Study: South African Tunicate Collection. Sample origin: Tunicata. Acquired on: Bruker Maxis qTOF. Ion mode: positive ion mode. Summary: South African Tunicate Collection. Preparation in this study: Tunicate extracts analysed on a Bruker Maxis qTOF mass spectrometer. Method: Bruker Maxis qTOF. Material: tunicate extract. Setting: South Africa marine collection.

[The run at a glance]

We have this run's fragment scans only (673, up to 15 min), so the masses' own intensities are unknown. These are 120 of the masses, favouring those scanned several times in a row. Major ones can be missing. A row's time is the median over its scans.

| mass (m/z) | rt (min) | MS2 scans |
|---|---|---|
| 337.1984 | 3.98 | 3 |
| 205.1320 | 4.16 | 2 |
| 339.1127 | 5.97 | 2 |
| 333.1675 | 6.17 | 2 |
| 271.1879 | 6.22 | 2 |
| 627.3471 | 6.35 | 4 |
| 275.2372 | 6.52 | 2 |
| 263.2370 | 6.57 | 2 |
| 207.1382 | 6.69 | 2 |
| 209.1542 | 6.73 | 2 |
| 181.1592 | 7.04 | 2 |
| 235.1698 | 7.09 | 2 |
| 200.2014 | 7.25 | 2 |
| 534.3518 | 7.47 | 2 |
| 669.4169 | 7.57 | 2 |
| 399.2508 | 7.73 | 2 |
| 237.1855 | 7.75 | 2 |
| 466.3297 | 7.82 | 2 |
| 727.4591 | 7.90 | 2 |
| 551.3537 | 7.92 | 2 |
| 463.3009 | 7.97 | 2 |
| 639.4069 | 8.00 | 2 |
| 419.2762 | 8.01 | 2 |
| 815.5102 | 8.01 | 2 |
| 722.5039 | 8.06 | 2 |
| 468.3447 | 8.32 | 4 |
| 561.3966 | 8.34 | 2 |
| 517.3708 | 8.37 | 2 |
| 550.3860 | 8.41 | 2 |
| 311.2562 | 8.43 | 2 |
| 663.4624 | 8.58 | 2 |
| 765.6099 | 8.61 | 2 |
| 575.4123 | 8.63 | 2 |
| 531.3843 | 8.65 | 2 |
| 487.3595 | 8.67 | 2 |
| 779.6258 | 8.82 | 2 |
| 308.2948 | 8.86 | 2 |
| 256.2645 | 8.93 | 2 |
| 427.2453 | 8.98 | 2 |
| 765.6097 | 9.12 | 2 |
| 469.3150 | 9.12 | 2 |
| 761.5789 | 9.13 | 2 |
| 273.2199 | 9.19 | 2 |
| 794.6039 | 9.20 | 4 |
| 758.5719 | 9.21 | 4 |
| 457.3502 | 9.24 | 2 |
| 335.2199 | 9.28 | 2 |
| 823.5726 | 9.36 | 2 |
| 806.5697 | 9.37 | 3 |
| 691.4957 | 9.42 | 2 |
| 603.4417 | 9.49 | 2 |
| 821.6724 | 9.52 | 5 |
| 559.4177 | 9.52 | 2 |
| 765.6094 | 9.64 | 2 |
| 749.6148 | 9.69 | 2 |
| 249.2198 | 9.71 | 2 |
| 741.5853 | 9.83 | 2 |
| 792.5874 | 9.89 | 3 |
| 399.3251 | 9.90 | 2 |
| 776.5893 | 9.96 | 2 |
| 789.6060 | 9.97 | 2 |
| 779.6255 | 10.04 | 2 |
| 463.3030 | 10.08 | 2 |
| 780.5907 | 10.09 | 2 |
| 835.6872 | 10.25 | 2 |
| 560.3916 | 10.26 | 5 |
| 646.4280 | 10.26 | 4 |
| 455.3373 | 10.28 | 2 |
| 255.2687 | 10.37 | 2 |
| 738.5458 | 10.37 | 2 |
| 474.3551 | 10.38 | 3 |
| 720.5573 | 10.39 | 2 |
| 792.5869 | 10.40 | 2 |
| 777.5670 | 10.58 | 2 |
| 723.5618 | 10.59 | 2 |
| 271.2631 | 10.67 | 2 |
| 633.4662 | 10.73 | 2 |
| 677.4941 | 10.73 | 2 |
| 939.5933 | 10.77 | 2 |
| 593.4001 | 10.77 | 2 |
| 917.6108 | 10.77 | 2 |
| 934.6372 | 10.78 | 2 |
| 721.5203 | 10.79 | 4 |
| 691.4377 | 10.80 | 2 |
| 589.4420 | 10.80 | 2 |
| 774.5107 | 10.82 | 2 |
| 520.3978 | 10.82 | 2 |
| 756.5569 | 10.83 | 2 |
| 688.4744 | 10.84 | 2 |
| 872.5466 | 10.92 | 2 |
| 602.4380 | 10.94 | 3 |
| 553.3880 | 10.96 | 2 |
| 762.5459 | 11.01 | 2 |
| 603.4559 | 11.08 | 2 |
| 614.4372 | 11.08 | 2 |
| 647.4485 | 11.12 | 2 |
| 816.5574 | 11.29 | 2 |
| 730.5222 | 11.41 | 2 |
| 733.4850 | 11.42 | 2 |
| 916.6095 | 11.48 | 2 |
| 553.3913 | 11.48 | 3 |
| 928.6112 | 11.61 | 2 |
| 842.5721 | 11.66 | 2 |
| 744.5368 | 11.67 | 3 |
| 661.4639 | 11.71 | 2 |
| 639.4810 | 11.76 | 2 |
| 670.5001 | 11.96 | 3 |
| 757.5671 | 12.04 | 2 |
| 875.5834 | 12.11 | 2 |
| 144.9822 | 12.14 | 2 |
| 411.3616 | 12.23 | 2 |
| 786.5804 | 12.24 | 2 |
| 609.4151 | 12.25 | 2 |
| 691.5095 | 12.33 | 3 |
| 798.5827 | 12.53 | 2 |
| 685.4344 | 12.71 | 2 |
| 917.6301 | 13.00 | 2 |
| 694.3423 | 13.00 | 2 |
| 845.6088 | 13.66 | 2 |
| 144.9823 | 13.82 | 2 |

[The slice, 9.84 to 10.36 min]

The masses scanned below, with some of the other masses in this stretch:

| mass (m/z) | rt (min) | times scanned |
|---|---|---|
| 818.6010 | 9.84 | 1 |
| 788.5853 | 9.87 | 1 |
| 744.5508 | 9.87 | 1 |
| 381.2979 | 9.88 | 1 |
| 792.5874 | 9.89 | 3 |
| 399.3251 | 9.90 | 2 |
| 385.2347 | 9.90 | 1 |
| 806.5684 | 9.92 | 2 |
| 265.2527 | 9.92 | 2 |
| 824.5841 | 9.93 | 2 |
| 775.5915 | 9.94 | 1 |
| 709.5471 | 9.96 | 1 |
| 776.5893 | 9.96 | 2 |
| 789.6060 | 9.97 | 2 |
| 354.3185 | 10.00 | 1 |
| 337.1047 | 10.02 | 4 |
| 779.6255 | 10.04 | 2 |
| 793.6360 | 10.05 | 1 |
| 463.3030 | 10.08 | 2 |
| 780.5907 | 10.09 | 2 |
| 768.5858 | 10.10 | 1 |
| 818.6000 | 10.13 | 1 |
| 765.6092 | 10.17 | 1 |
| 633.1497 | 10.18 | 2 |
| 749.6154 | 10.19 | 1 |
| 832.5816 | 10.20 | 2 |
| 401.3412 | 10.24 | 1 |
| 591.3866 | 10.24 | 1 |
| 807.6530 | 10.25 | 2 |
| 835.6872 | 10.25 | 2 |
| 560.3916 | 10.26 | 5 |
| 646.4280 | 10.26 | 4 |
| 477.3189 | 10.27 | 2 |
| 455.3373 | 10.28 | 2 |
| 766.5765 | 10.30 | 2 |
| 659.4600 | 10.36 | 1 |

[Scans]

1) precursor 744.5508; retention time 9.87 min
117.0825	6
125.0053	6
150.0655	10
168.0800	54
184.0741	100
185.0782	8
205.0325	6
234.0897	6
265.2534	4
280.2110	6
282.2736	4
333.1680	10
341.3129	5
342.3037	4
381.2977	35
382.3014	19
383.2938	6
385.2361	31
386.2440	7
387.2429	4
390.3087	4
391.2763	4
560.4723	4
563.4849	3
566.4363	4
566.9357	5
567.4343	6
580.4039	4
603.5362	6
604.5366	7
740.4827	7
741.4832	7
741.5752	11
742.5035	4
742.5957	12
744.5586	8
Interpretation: Tentative composition C41H79NO8P+. Likely class: Glycerophospholipids.

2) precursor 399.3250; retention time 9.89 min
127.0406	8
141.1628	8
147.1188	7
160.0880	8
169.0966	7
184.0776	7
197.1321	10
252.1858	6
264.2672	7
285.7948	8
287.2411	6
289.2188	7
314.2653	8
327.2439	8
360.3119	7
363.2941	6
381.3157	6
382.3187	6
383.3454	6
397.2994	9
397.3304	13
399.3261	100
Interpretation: Losses from the precursor: H2O to 381.3157. Ion formula C27H43O2+; adduct and structure open. This scan alone may not settle the call.

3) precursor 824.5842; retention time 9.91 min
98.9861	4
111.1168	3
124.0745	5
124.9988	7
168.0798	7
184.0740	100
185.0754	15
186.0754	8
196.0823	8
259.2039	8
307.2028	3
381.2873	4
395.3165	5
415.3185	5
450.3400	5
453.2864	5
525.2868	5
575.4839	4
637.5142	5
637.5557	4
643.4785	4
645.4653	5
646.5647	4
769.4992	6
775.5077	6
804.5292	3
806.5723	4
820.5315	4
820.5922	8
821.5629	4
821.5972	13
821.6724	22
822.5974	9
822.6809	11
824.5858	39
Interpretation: A weak lead: PC 38:5;O, C46H82NO9P, [M+H]+.

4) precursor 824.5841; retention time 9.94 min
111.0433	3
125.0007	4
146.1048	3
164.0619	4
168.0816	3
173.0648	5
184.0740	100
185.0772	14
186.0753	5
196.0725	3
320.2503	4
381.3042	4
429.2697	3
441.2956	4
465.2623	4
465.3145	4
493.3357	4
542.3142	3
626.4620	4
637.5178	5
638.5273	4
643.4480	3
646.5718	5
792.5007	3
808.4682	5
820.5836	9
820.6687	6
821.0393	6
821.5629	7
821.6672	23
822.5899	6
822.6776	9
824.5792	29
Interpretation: C46H83NO9P+; most likely C46H82NO9P as [M+H]+. No structure assigned. Likely class: Glycerophospholipids.

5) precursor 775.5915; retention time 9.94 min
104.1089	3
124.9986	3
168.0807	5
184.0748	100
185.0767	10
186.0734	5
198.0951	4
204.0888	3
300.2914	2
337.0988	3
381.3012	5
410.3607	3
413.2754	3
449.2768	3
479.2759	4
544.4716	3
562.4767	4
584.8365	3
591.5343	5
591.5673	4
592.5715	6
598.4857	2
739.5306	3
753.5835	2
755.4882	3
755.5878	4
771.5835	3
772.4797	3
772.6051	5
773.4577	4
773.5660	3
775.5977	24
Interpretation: Tentative composition C42H84N2O8P+.

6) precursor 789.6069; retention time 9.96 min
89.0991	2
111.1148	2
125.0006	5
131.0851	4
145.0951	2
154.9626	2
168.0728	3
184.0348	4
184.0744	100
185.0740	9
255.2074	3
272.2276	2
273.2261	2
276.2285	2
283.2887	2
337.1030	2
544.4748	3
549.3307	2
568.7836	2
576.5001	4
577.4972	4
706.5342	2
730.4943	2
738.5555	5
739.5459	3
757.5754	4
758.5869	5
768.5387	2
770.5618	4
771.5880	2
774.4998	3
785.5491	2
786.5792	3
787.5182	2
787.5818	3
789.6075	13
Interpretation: Tentative composition C43H86N2O8P+.

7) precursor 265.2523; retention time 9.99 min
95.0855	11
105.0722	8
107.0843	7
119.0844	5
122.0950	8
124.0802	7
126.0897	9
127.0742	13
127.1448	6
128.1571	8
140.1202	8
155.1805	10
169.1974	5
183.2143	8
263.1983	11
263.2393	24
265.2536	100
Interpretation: Ion formula C18H33O+; adduct and structure open. This scan alone may not settle the call.

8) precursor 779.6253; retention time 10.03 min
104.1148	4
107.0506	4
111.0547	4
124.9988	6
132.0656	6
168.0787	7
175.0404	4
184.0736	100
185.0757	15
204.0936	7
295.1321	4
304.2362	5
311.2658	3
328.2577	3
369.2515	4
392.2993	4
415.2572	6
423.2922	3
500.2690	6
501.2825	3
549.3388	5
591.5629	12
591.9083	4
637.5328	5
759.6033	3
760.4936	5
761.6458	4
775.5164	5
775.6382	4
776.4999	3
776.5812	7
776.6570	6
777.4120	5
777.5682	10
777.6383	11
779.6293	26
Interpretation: Likely the lipid PC 34:0 (C42H84NO8P, [M+NH4]+).

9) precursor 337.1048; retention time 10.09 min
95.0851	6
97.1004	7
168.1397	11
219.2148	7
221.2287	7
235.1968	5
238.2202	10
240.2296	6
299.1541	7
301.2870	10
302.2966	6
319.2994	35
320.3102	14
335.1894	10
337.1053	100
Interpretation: Tentative composition C18H18NaO5+. This spectrum alone may not be enough to confirm it.

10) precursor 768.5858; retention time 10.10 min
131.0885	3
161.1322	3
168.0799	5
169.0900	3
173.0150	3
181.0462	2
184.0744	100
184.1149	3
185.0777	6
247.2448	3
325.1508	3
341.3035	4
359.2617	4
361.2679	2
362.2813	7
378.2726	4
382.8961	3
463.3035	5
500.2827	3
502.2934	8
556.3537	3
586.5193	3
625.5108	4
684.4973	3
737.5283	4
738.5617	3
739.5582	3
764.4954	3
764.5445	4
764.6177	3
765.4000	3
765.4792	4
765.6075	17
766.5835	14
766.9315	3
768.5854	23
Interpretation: Lipid: PC O-36:4 (C44H82NO7P, [M+H]+).

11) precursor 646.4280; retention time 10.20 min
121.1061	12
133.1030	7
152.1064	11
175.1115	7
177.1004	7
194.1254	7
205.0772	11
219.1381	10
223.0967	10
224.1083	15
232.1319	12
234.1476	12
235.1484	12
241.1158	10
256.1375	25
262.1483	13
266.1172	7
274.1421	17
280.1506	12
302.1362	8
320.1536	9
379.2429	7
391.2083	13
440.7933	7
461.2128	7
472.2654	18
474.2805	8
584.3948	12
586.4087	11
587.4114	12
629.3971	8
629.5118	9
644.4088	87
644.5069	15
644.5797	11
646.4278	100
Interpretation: Losses from the precursor: C2H4O2 to 586.4087. Tentative composition C35H61NNaO8+. This scan alone may not settle the call.

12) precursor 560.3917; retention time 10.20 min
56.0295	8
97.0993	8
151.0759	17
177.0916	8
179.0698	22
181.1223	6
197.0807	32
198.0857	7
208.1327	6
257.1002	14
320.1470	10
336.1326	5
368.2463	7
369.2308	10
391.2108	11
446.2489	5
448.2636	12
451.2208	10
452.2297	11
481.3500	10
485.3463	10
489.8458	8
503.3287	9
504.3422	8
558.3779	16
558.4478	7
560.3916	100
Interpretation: C31H55NNaO6+; most likely C31H55NO6 as [M+Na]+. No structure assigned. This scan alone may not settle the call.

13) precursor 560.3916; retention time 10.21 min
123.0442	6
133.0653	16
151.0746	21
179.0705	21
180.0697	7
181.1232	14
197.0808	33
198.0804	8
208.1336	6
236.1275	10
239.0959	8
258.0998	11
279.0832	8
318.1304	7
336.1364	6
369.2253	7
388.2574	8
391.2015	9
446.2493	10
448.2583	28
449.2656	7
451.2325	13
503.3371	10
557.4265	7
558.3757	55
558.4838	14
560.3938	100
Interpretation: Tentative composition C31H55NNaO6+.

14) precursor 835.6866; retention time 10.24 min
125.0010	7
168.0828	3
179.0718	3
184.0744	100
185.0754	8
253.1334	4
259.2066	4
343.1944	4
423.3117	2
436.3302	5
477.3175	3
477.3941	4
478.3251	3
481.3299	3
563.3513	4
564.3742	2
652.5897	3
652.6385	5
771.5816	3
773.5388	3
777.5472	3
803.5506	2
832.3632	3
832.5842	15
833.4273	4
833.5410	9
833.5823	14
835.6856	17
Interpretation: Tentative composition C46H96N2O8P+.

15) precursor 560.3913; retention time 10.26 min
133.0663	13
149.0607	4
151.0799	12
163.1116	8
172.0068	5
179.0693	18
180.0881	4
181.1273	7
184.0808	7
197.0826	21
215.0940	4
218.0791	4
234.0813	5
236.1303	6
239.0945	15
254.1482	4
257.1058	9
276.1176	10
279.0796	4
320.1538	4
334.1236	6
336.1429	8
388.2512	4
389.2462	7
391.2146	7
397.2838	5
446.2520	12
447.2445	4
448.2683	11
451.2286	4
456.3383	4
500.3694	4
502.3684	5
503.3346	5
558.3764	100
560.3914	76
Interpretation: Tentative composition C31H55NNaO6+. This scan alone may not settle the call.

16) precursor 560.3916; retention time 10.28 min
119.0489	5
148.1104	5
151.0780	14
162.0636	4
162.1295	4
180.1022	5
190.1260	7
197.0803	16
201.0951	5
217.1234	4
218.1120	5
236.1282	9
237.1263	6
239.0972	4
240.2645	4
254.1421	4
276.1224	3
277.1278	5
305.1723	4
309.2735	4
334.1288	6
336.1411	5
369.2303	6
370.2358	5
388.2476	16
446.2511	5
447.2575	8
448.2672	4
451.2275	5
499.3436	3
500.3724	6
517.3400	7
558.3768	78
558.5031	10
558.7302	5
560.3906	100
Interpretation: Tentative composition C31H55NNaO6+. This scan alone may not settle the call.

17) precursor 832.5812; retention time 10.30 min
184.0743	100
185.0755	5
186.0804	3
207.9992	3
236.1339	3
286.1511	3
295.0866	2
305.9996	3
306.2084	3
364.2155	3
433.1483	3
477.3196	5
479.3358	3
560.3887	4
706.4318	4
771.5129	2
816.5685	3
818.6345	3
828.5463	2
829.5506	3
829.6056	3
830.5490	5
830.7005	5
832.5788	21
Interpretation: phosphatidylcholine; PC 40:7; C48H82NO8P; [M+H]+.

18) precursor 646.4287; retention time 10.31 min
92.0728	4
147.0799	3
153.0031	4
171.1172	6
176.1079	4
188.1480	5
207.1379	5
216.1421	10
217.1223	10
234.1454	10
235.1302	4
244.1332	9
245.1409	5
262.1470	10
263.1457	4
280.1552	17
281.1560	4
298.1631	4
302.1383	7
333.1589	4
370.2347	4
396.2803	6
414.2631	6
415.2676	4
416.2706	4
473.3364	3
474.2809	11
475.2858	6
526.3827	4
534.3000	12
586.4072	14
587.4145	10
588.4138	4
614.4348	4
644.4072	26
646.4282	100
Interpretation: Losses from the precursor: C2H4O2 to 586.4072. C35H61NNaO8+; most likely C35H61NO8 as [M+Na]+. No structure assigned. This scan alone may not settle the call.

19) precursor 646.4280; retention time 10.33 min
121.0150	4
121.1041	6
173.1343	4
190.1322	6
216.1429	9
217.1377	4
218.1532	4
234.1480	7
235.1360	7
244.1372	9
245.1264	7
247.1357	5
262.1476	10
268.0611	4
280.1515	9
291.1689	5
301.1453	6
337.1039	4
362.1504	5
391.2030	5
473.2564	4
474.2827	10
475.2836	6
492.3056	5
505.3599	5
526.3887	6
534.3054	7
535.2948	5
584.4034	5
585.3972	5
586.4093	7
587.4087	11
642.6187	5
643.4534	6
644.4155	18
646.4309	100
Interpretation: Losses from the precursor: C2H4O2 to 586.4093. C35H61NNaO8+; most likely C35H61NO8 as [M+Na]+. No structure assigned. This scan alone may not settle the call.

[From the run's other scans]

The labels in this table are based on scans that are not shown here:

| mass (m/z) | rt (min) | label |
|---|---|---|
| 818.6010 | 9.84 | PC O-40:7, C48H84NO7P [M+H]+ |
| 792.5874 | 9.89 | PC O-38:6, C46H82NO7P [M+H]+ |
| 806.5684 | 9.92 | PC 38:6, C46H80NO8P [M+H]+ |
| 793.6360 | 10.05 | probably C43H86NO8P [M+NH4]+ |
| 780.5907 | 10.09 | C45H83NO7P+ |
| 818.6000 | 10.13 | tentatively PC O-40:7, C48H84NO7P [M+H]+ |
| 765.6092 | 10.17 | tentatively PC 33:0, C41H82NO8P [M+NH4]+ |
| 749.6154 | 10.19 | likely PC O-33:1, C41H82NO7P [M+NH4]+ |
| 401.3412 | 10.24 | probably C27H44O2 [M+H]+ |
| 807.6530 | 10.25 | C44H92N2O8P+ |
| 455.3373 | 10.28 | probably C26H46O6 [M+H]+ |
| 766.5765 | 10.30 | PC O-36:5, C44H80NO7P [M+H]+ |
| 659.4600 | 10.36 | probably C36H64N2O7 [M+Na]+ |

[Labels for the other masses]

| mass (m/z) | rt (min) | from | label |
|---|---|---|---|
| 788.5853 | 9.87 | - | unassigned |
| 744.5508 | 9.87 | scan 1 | tentatively C41H79NO8P+ |
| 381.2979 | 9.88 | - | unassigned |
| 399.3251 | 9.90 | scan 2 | probably C27H43O2+ |
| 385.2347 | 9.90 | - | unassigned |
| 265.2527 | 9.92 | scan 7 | probably C18H33O+ |
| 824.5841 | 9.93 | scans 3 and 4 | tentatively PC 38:5;O, C46H82NO9P [M+H]+ |
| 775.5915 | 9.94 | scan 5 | tentatively C42H84N2O8P+ |
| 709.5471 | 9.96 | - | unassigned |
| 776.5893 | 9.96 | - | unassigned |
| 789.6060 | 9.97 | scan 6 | tentatively C43H86N2O8P+ |
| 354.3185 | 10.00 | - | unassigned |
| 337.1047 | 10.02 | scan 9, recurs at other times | tentatively C18H18NaO5+ (perhaps background, or a peak's tail) |
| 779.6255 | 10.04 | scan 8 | likely PC 34:0, C42H84NO8P [M+NH4]+ |
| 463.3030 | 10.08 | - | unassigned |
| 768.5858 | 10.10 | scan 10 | PC O-36:4, C44H82NO7P [M+H]+ |
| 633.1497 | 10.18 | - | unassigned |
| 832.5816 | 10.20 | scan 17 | PC 40:7, C48H82NO8P [M+H]+ |
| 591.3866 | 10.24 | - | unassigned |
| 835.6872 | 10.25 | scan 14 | tentatively C46H96N2O8P+ |
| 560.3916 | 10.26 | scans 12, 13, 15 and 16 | probably C31H55NO6 [M+Na]+ |
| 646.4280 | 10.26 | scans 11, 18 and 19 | probably C35H61NO8 [M+Na]+ |
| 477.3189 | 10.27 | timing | probably [M+Na]+ of the molecule that gives 455.3373 (C26H46O6) |

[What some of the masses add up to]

- At 10.28 min, 2 masses probably come from one molecule, C26H46O6: 455.3373 [M+H]+ and 477.3189 [M+Na]+.